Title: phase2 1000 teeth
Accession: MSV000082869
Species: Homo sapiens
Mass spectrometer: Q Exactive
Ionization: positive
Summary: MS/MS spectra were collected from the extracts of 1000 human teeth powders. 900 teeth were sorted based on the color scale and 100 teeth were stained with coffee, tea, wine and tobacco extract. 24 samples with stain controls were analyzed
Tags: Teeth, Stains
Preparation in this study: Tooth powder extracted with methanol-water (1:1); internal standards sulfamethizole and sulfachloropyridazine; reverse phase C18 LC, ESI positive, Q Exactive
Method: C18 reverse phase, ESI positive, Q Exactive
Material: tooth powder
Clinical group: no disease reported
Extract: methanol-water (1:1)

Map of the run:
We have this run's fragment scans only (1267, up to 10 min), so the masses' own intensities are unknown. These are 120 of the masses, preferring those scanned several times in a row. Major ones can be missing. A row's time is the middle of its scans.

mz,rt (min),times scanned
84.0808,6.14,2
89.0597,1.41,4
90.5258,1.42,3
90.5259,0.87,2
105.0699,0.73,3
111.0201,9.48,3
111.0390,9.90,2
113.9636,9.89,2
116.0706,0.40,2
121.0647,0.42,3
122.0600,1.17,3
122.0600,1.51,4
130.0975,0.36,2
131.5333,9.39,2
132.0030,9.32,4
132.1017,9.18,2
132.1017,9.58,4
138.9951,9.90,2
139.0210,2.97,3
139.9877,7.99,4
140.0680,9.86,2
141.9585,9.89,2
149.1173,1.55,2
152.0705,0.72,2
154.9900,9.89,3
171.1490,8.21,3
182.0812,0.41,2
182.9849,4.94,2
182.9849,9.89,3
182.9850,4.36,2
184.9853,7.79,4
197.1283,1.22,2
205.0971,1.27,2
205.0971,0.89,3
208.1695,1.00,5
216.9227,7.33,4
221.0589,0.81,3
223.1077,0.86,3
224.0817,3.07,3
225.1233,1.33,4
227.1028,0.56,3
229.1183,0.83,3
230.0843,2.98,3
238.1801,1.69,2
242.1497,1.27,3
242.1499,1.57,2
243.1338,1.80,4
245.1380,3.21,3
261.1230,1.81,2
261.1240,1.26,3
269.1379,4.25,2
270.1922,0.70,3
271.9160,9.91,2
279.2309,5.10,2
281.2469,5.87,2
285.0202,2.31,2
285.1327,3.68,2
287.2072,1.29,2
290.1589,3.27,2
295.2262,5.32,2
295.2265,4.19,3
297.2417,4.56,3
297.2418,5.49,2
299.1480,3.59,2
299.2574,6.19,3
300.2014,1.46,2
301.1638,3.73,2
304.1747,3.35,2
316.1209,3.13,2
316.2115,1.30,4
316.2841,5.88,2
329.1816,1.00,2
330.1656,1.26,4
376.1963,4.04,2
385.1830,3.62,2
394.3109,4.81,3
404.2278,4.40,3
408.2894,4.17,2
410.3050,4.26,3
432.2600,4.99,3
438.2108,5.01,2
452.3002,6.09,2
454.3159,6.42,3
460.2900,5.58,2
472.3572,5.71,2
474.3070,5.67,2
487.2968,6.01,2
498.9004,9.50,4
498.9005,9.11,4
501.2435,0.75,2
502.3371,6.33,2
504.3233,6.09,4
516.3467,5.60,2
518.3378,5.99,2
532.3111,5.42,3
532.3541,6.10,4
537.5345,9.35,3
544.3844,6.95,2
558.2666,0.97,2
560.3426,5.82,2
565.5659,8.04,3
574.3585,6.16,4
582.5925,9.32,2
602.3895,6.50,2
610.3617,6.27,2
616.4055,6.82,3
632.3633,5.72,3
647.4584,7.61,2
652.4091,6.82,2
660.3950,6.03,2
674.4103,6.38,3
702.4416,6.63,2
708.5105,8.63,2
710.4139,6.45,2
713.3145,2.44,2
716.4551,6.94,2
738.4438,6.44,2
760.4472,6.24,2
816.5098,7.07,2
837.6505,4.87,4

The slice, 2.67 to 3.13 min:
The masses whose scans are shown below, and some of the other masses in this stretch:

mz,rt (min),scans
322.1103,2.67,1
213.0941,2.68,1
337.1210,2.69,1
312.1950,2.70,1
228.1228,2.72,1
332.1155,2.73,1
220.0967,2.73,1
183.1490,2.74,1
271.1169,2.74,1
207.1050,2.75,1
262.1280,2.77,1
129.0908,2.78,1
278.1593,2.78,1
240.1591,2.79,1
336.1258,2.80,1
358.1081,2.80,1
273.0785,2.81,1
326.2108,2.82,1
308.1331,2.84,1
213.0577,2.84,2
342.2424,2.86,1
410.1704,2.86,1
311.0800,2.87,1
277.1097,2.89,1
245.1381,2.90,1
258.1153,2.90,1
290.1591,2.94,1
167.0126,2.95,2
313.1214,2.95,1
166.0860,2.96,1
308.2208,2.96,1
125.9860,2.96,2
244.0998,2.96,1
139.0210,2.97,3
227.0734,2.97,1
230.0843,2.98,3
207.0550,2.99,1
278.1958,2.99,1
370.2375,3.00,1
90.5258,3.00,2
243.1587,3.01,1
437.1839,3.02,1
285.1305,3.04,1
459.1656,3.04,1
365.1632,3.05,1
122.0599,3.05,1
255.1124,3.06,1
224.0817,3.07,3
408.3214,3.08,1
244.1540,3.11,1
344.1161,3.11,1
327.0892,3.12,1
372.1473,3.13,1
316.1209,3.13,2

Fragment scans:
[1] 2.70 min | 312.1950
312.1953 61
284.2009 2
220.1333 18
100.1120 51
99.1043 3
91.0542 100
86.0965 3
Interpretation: The ion is C20H26NO2+. Estimated probability 0.93.
Peak formulas, by exact mass: m/z 91.0542 C7H7+; m/z 100.1120 C6H14N+; m/z 220.1333 C13H18NO2+ (C7H8 lost); m/z 312.1953 C20H26NO2+ precursor
Structure candidates for C20H25NO2 [M+H]+, most likely first: 1-[4-[2-(diethylamino)ethoxy]phenyl]-2-phenylethanone, CCN(CC)CCOc1ccc(C(=O)Cc2ccccc2)cc1, p=0.12; other, p=0.88

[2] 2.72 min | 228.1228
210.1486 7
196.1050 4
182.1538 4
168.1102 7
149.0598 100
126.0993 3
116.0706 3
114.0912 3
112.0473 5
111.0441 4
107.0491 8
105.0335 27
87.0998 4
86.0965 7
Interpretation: [M+NH4]+ of C11H14O4, probably 2-(2-Hydroxyethoxy)ethyl benzoate, O=C(OCCOCCO)c1ccccc1. Estimated probability 0.71. Class: Benzene and substituted derivatives.
Peak formulas, by exact mass: m/z 105.0335 C7H5O+ benzoyl; m/z 107.0491 C7H7O+; m/z 111.0441 C6H7O2+; m/z 149.0598 C9H9O2+
Structure candidates for C11H14O4 [M+NH4]+, most likely first: 2-(2-Hydroxyethoxy)ethyl benzoate, O=C(OCCOCCO)c1ccccc1, p=0.71; other, p=0.29

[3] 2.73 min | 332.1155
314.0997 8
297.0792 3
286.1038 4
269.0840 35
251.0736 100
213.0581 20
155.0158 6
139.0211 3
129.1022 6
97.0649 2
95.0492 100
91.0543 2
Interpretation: Formula candidates: C14H22NO6S+ 0.76. If right, neutral C14H21NO6S, [M+H]+. Under C14H22NO6S+: assigned ions: 269.0840 C13H17O4S+, 251.0736 C13H15O3S+, 213.0581 C10H13O3S+, 155.0158 C7H7O2S+, 95.0492 C6H7O+.

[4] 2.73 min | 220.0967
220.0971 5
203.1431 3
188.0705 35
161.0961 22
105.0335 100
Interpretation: The ion is C12H14NO3+. Estimated probability 0.99.
Peak formulas, by exact mass: m/z 105.0335 C7H5O+; m/z 161.0961 C11H13O+ (CHNO2 lost); m/z 188.0705 C11H10NO2+ (CH4O lost); m/z 220.0971 C12H14NO3+ precursor

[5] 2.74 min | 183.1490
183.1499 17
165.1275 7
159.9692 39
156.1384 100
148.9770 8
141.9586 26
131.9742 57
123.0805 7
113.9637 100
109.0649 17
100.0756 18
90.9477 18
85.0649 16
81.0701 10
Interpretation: Best ion formula, uncertain: C10H19N2O+. This scan alone may not settle the call. Much of the strong signal is not assigned to this ion.

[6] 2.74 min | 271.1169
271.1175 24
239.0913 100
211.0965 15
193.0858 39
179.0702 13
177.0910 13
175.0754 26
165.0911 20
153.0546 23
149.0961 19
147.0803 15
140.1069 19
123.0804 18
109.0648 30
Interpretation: Ion C13H19O6+, likely [M+H]+ of C13H18O6; structure open. Estimated probability 0.91.
Peak formulas, by exact mass: m/z 109.0648 C7H9O+; m/z 123.0804 C8H11O+; m/z 147.0803 C10H11O+; m/z 149.0961 C10H13O+; m/z 153.0546 C8H9O3+; m/z 165.0911 C10H13O2+; m/z 175.0754 C11H11O2+; m/z 177.0910 C11H13O2+ (C2H6O4 lost); m/z 179.0702 C10H11O3+ (C3H8O3 lost); m/z 193.0858 C11H13O3+ (C2H6O3 lost); m/z 211.0965 C11H15O4+ (C2H4O2 lost); m/z 239.0913 C12H15O5+ (CH4O lost); m/z 271.1175 C13H19O6+ precursor
Structure candidates for C13H18O6 [M+H]+, most likely first: Fusopoltide C, COC1C2C(=O)CCC2C2C(=O)OC(C)C(O)C12O, p=0.07; COC12C(O)C(C)OC(=O)C1C1CCC(=O)C1C2O, p=0.03; other, p=0.90

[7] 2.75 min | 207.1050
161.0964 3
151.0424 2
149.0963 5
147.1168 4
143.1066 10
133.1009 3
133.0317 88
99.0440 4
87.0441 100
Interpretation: Ion C9H19O3S+, likely [M+H]+ of C9H18O3S; structure open. Estimated probability 0.70.
Peak formulas, by exact mass: m/z 87.0441 C4H7O2+; m/z 133.0317 C5H9O2S+ (C4H10O lost); m/z 143.1066 C8H15O2+ (CH4OS lost)

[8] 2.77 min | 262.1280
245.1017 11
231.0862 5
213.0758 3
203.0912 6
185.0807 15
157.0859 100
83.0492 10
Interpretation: The ion is C11H20NO6+. Estimated probability 0.99.
Peak formulas, by exact mass: m/z 83.0492 C5H7O+; m/z 157.0859 C8H13O3+; m/z 185.0807 C9H13O4+ (C2H7NO2 lost); m/z 203.0912 C9H15O5+ (C2H5NO lost); m/z 231.0862 C10H15O6+ (CH5N lost); m/z 245.1017 C11H17O6+ (NH3 lost)

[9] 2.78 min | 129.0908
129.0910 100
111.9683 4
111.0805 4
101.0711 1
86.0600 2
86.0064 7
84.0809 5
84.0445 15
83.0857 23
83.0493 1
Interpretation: Mass differences fit H2O to 111.0805, CH2O2 to 83.0857. By mass alone: 111.0805 C7H11O+, 86.0600 C4H8NO+, 84.0809 C5H10N+, 84.0445 C4H6NO+, 83.0857 C6H11+. Possible markers: 84.0809 (lysine or pipecolate immonium), 84.0445 (glutamate or glutamine fragment).

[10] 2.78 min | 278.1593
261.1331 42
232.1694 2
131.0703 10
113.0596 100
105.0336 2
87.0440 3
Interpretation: Best ion formula, uncertain: C12H24NO6+. Estimated probability 0.85.
Peak formulas, by exact mass: m/z 113.0596 C6H9O2+; m/z 131.0703 C6H11O3+; m/z 261.1331 C12H21O6+ (NH3 lost)

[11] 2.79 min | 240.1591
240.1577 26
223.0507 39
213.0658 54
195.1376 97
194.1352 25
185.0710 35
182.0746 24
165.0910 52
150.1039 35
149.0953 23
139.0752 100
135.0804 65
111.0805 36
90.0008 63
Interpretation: The ion is C13H22NO3+. This scan alone may not settle the call. Estimated probability 0.95.
Peak formulas, by exact mass: m/z 111.0805 C7H11O+; m/z 135.0804 C9H11O+; m/z 139.0752 C8H11O2+; m/z 149.0953 C10H13O+ (C3H9NO2 lost); m/z 150.1039 C10H14O+•; m/z 165.0910 C10H13O2+ (C3H9NO lost); m/z 195.1376 C12H19O2+ (CH3NO lost); m/z 240.1577 C13H22NO3+ precursor

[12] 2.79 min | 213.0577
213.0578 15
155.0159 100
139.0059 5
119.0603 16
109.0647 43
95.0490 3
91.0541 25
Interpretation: Tentatively 1-(4-methylphenyl)sulfonylpropan-2-one, CC(=O)CS(=O)(=O)c1ccc(C)cc1 or a related isomer (C10H12O3S, [M+H]+). Estimated probability 0.52. Class: Benzene and substituted derivatives.
Peak formulas, by exact mass: m/z 91.0541 C7H7+; m/z 109.0647 C7H9O+; m/z 155.0159 C7H7O2S+ (C3H6O lost); m/z 213.0578 C10H13O3S+ precursor
Structure candidates for C10H12O3S [M+H]+, most likely first: 1-(4-methylphenyl)sulfonylpropan-2-one, CC(=O)CS(=O)(=O)c1ccc(C)cc1, p=0.46; other, p=0.54

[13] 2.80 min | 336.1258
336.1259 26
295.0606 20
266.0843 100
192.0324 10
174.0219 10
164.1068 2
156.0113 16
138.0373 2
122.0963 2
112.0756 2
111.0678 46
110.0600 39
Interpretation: Formula candidates: C17H22NO4S+ 0.85. If right, neutral C17H21NO4S, [M+H]+. Under C17H22NO4S+: fragments: 266.0843 C13H16NO3S+, 192.0324 C6H10NO4S+, 174.0219 C6H8NO3S+, 156.0113 C6H6NO2S+, 110.0600 C6H8NO+.

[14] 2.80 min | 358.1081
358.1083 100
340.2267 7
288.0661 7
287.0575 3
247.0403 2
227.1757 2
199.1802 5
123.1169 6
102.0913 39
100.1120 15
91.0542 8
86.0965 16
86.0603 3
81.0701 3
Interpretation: Formula candidates: C16H22Cl2N3O2+ 0.57; C19H17FNO5+ 0.17; C22H16NO4+ 0.15. If right, neutral C16H21Cl2N3O2, [M+H]+. Under C16H22Cl2N3O2+: assigned ions: 288.0661 C12H16Cl2N3O+, 247.0403 C10H13Cl2N2O+, 123.1169 C9H15+, 102.0913 C5H12NO+, 100.1120 C6H14N+, 91.0542 C7H7+, 86.0965 C5H12N+, 86.0603 C4H8NO+, 81.0701 C6H9+.

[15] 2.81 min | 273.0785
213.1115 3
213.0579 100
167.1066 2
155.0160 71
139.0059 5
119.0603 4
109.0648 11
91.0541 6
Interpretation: Ion C12H17O5S+, likely [M+H]+ of C12H16O5S; structure open. Estimated probability 0.95. Class: Benzene and substituted derivatives.
Peak formulas, by exact mass: m/z 91.0541 C7H7+; m/z 109.0648 C7H9O+; m/z 139.0059 C3H7O4S+; m/z 155.0160 C7H7O2S+; m/z 213.0579 C10H13O3S+ (C2H4O2 lost)
Structure candidates for C12H16O5S [M+H]+, most likely first: COC(=O)C(C)(O)CS(=O)(=O)c1ccc(C)cc1 (in silico), p=0.21; other, p=0.79

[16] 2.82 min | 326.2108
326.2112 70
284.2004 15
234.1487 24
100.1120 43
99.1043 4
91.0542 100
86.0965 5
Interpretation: Ion C21H28NO2+, likely [M+H]+ of C21H27NO2; structure open. Estimated probability 1.00.
Peak formulas, by exact mass: m/z 86.0965 C5H12N+; m/z 91.0542 C7H7+; m/z 100.1120 C6H14N+; m/z 234.1487 C14H20NO2+ (C7H8 lost); m/z 284.2004 C19H26NO+ (C2H2O lost); m/z 326.2112 C21H28NO2+ precursor

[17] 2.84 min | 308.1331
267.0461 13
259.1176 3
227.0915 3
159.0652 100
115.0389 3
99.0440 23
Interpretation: Ion C12H22NO8+, likely [M+NH4]+ of C12H18O8; structure open. Estimated probability 0.98.
Peak formulas, by exact mass: m/z 99.0440 C5H7O2+; m/z 159.0652 C7H11O4+
Structure candidates for C12H18O8 [M+NH4]+, most likely first: 2,3-diacetyloxypropyl 2-acetyloxypropanoate, CC(=O)OCC(COC(=O)C(C)OC(C)=O)OC(C)=O, p=0.11; 2-(3-acetyloxypropanoyloxy)ethyl 3-acetyloxypropanoate, CC(=O)OCCC(=O)OCCOC(=O)CCOC(C)=O, p=0.08; CC(=O)OCC(COC(C)=O)OC(=O)C(C)OC(C)=O (in silico), p=0.03; 5-(1,3-diacetyloxypropan-2-yloxy)-5-oxopentanoic acid, CC(=O)OCC(COC(C)=O)OC(=O)CCCC(=O)O, p=0.03; other, p=0.75

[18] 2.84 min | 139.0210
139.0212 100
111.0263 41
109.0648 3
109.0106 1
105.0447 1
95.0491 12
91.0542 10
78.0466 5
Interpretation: The ion is C7H7OS+. Estimated probability 0.99.
Peak formulas, by exact mass: m/z 78.0466 C6H6+•; m/z 91.0542 C7H7+ (OS lost); m/z 95.0491 C6H7O+ (CS lost); m/z 111.0263 C6H7S+ (CO lost); m/z 139.0212 C7H7OS+ precursor

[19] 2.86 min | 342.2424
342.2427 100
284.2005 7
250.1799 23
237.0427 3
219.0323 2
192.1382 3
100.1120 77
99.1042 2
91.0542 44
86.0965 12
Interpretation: The ion is C22H32NO2+. Estimated probability 0.98.
Peak formulas, by exact mass: m/z 86.0965 C5H12N+; m/z 91.0542 C7H7+; m/z 100.1120 C6H14N+; m/z 250.1799 C15H24NO2+ (C7H8 lost); m/z 284.2005 C19H26NO+ (C3H6O lost); m/z 342.2427 C22H32NO2+ precursor

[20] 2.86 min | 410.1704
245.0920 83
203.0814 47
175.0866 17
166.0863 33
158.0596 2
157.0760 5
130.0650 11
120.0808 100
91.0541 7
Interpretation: Ion C22H24N3O5+, likely [M+H]+ of C22H23N3O5; structure open. Estimated probability 0.81. Class: Carboxylic acids and derivatives.
Peak formulas, by exact mass: m/z 91.0541 C7H7+; m/z 120.0808 C8H10N+; m/z 130.0650 C9H8N+; m/z 157.0760 C10H9N2+; m/z 166.0863 C9H12NO2+; m/z 175.0866 C10H11N2O+; m/z 203.0814 C11H11N2O2+; m/z 245.0920 C13H13N2O3+
Structure candidates for C22H23N3O5 [M+H]+, most likely first: O=C(CC1NC(=O)C(Cc2ccccc2)NC1=O)NC(Cc1ccccc1)C(=O)O (in silico), p=0.17; other, p=0.83

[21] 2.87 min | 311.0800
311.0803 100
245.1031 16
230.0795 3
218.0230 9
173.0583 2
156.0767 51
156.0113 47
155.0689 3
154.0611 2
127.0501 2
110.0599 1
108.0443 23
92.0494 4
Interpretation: Level 2: Sulfadimethoxine | C12H14N4O4S | [M+H]+ | COc1cc(NS(=O)(=O)c2ccc(N)cc2)nc(OC)n1. Compound class: Benzene and substituted derivatives.
Peak formulas, by exact mass: m/z 92.0494 C6H6N+; m/z 108.0443 C6H6NO+; m/z 110.0599 C6H8NO+; m/z 127.0501 C5H7N2O2+; m/z 154.0611 C6H8N3O2+; m/z 156.0113 C6H6NO2S+; m/z 156.0767 C6H10N3O2+; m/z 218.0230 C6H8N3O4S+ (C6H7N lost); m/z 245.1031 C12H13N4O2+ (H2O2S lost); m/z 311.0803 C12H15N4O4S+ precursor

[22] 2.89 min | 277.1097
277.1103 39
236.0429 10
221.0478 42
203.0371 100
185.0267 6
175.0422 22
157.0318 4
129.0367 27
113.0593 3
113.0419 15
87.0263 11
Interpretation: Best ion formula, uncertain: C12H21O5S+. Estimated probability 0.79.
Peak formulas, by exact mass: m/z 87.0263 C4H7S+; m/z 113.0419 C6H9S+; m/z 129.0367 C6H9OS+; m/z 157.0318 C7H9O2S+; m/z 175.0422 C7H11O3S+; m/z 203.0371 C8H11O4S+ (C4H10O lost); m/z 221.0478 C8H13O5S+ (C4H8 lost); m/z 277.1103 C12H21O5S+ precursor

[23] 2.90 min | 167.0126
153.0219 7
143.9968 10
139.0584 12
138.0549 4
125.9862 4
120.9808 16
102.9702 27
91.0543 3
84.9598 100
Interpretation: Likely inorganic or metal-containing ion. Estimated probability 0.80.

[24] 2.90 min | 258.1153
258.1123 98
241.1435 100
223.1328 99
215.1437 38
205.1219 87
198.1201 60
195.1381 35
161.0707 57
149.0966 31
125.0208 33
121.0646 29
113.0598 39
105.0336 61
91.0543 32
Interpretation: By mass alone: 149.0966 C10H13O+, 121.0646 C8H9O+, 113.0598 C6H9O2+, 91.0543 C7H7+. Possible markers: 91.0543 (benzyl or tropylium).

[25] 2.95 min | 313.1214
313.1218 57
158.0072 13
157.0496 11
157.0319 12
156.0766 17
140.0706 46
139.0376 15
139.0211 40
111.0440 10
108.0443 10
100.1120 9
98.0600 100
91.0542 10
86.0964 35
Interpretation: Formula candidates: C14H21N2O4S+ 0.68. If right, neutral C14H20N2O4S, [M+H]+. Under C14H21N2O4S+: peaks explained: 157.0496 C7H9O4+, 157.0319 C7H9O2S+, 140.0706 C7H10NO2+, 139.0211 C7H7OS+, 111.0440 C6H7O2+, 108.0443 C6H6NO+, 100.1120 C6H14N+, 98.0600 C5H8NO+, 91.0542 C7H7+, 86.0964 C5H12N+.

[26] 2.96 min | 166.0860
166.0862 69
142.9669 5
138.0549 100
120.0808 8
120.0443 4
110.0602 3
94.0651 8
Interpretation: [M+H]+ of C9H11NO2; best candidate, uncertain: benzocaine, CCOC(=O)c1ccc(N)cc1. Estimated probability 0.67.
Peak formulas, by exact mass: m/z 94.0651 C6H8N+ (C3H4O2 lost); m/z 120.0443 C7H6NO+ (C2H6O lost); m/z 120.0808 C8H10N+ (CH2O2 lost); m/z 138.0549 C7H8NO2+ (C2H4 lost); m/z 166.0862 C9H12NO2+ precursor
Structure candidates for C9H11NO2 [M+H]+, most likely first: benzocaine, CCOC(=O)c1ccc(N)cc1, p=0.67; Ethyl 3-aminobenzoate, CCOC(=O)c1cccc(N)c1, p=0.10; other, p=0.23

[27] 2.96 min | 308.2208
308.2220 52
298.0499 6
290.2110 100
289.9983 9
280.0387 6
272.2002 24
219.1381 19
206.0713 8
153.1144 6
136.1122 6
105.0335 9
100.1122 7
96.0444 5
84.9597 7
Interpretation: The ion is C18H30NO3+. Estimated probability 0.94.
Peak formulas, by exact mass: m/z 96.0444 C5H6NO+; m/z 100.1122 C6H14N+; m/z 105.0335 C7H5O+; m/z 136.1122 C9H14N+; m/z 219.1381 C14H19O2+ (C4H11NO lost); m/z 272.2002 C18H26NO+ (2 H2O lost); m/z 290.2110 C18H28NO2+ (H2O lost); m/z 308.2220 C18H30NO3+ precursor

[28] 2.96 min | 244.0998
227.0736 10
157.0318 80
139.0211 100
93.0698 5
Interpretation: The ion is C11H18NO3S+. Estimated probability 0.99. Class: Benzene and substituted derivatives.
Peak formulas, by exact mass: m/z 93.0698 C7H9+; m/z 139.0211 C7H7OS+; m/z 157.0318 C7H9O2S+ (C4H9NO lost); m/z 227.0736 C11H15O3S+ (NH3 lost)

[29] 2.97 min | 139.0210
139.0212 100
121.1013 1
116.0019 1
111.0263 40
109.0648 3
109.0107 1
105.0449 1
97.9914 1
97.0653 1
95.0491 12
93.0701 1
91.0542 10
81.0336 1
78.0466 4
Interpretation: The ion is C7H7OS+. Estimated probability 0.99.
Peak formulas, by exact mass: m/z 78.0466 C6H6+•; m/z 91.0542 C7H7+ (OS lost); m/z 95.0491 C6H7O+ (CS lost); m/z 111.0263 C6H7S+ (CO lost); m/z 139.0212 C7H7OS+ precursor

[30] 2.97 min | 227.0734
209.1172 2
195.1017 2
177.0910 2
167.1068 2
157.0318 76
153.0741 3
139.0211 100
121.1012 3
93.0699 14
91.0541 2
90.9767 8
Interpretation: Ion C11H15O3S+, likely [M+H]+ of C11H14O3S; structure open. Estimated probability 0.82.
Peak formulas, by exact mass: m/z 93.0699 C7H9+; m/z 139.0211 C7H7OS+ (C4H8O2 lost); m/z 157.0318 C7H9O2S+ (C4H6O lost)

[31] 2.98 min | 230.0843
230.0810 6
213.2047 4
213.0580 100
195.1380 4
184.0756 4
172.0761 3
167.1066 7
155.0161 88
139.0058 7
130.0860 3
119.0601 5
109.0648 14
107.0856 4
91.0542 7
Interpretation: [M+NH4]+ of C10H12O3S; best candidate, uncertain: 1-(4-methylphenyl)sulfonylpropan-2-one, CC(=O)CS(=O)(=O)c1ccc(C)cc1. Estimated probability 0.56. Class: Benzene and substituted derivatives.
Peak formulas, by exact mass: m/z 91.0542 C7H7+; m/z 107.0856 C8H11+; m/z 109.0648 C7H9O+; m/z 155.0161 C7H7O2S+ (C3H9NO lost); m/z 167.1066 C10H15O2+ (HNOS lost); m/z 213.0580 C10H13O3S+ (NH3 lost)
Structure candidates for C10H12O3S [M+NH4]+, most likely first: 1-(4-methylphenyl)sulfonylpropan-2-one, CC(=O)CS(=O)(=O)c1ccc(C)cc1, p=0.56; other, p=0.44

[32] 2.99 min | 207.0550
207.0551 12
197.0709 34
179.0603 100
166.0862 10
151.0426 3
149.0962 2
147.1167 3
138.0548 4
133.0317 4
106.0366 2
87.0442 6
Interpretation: [M+H-H2O]+ of C13H8N2O2, probably phenazine-1-carboxylic acid, O=C(O)c1cccc2nc3ccccc3nc12. Estimated probability 0.86.
Peak formulas, by exact mass: m/z 179.0603 C12H7N2+ (CO lost); m/z 207.0551 C13H7N2O+ precursor
Structure candidates for C13H8N2O2 [M+H-H2O]+, most likely first: phenazine-1-carboxylic acid, O=C(O)c1cccc2nc3ccccc3nc12, p=0.86; other, p=0.14

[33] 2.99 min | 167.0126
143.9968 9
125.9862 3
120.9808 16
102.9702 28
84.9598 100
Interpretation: Likely inorganic or metal-containing ion. Estimated probability 0.80.

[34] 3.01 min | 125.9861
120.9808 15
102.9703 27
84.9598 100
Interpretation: Likely calcium adduct ion: CaC3H4NO2+. Estimated probability 0.65.

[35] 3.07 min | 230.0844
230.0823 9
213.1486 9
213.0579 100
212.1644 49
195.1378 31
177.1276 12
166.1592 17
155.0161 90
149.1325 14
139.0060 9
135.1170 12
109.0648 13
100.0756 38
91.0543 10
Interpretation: Ion C10H16NO3S+, likely [M+H]+ of C10H15NO3S; structure open. Estimated probability 0.79.
Peak formulas, by exact mass: m/z 91.0543 C7H7+; m/z 100.0756 C5H10NO+; m/z 109.0648 C7H9O+; m/z 135.1170 C10H15+ (HNO3S lost); m/z 155.0161 C7H7O2S+ (C3H9NO lost); m/z 213.0579 C10H13O3S+ (NH3 lost); m/z 230.0823 C10H16NO3S+ precursor

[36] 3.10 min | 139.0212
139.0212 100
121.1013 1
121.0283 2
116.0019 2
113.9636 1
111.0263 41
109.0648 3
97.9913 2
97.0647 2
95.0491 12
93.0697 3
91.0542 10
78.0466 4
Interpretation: The ion is C7H7OS+. Estimated probability 0.99.
Peak formulas, by exact mass: m/z 78.0466 C6H6+•; m/z 91.0542 C7H7+ (OS lost); m/z 95.0491 C6H7O+ (CS lost); m/z 111.0263 C6H7S+ (CO lost); m/z 139.0212 C7H7OS+ precursor

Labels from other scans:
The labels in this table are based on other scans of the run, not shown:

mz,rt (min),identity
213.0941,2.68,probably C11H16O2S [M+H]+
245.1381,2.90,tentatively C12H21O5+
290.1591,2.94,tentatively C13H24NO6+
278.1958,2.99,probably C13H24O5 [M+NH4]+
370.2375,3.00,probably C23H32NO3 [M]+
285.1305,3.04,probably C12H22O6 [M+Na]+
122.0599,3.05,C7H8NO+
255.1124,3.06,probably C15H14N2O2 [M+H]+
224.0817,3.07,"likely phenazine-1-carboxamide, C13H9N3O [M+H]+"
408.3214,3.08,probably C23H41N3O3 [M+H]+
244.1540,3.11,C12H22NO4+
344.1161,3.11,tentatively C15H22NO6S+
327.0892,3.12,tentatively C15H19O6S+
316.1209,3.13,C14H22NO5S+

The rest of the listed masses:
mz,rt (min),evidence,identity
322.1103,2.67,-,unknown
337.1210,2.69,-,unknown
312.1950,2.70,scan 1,C20H26NO2+
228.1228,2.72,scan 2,"likely 2-(2-Hydroxyethoxy)ethyl benzoate, C11H14O4 [M+NH4]+, usually a lab contaminant"
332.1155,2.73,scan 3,unknown
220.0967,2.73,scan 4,C12H14NO3+
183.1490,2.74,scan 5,tentatively C10H19N2O+ (the spectrum may be mixed)
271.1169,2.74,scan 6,probably C13H18O6 [M+H]+
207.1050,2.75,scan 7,probably C9H18O3S [M+H]+
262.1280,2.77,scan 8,C11H20NO6+
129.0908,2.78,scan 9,unknown
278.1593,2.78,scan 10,tentatively C12H24NO6+
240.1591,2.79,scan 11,probably C13H22NO3+
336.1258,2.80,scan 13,unknown
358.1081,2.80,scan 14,unknown
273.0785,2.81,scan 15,probably C12H16O5S [M+H]+
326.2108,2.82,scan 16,probably C21H27NO2 [M+H]+
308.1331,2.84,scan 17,probably C12H18O8 [M+NH4]+
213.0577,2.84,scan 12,"tentatively 1-(4-methylphenyl)sulfonylpropan-2-one or an isomer, C10H12O3S [M+H]+"
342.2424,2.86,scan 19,C22H32NO2+
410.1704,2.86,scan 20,probably C22H23N3O5 [M+H]+
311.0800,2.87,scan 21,"putatively Sulfadimethoxine, C12H14N4O4S [M+H]+, often an added standard"
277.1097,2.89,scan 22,tentatively C12H21O5S+
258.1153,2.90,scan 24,unknown
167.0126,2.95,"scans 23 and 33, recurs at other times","probably an inorganic or metal-containing ion (perhaps background, or a peak's tail)"
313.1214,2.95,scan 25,unknown
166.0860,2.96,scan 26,"tentatively benzocaine, C9H11NO2 [M+H]+"
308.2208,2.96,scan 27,C18H30NO3+
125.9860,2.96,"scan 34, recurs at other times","probably a calcium adduct ion (perhaps background, or a peak's tail)"
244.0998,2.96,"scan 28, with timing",probably [M+NH4]+ of the molecule that gives 227.0734 (C11H14O3S)
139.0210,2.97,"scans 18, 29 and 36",C7H7OS+
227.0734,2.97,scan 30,probably C11H14O3S [M+H]+
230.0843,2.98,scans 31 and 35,"tentatively 1-(4-methylphenyl)sulfonylpropan-2-one, C10H12O3S [M+NH4]+"
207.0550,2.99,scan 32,"likely phenazine-1-carboxylic acid, C13H8N2O2 [M+H-H2O]+"
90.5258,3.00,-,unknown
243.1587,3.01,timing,probably [M+H-H2O]+ of the molecule that gives 278.1958 (C13H24O5)
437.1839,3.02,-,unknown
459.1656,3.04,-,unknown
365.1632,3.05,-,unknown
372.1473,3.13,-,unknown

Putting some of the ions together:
- At 2.97 min, 2 masses probably come from one molecule, C11H14O3S: 227.0734 [M+H]+ and 244.0998 [M+NH4]+.
- At 2.99 min, 2 masses probably come from one molecule, C13H24O5: 278.1958 [M+NH4]+ and 243.1587 [M+H-H2O]+.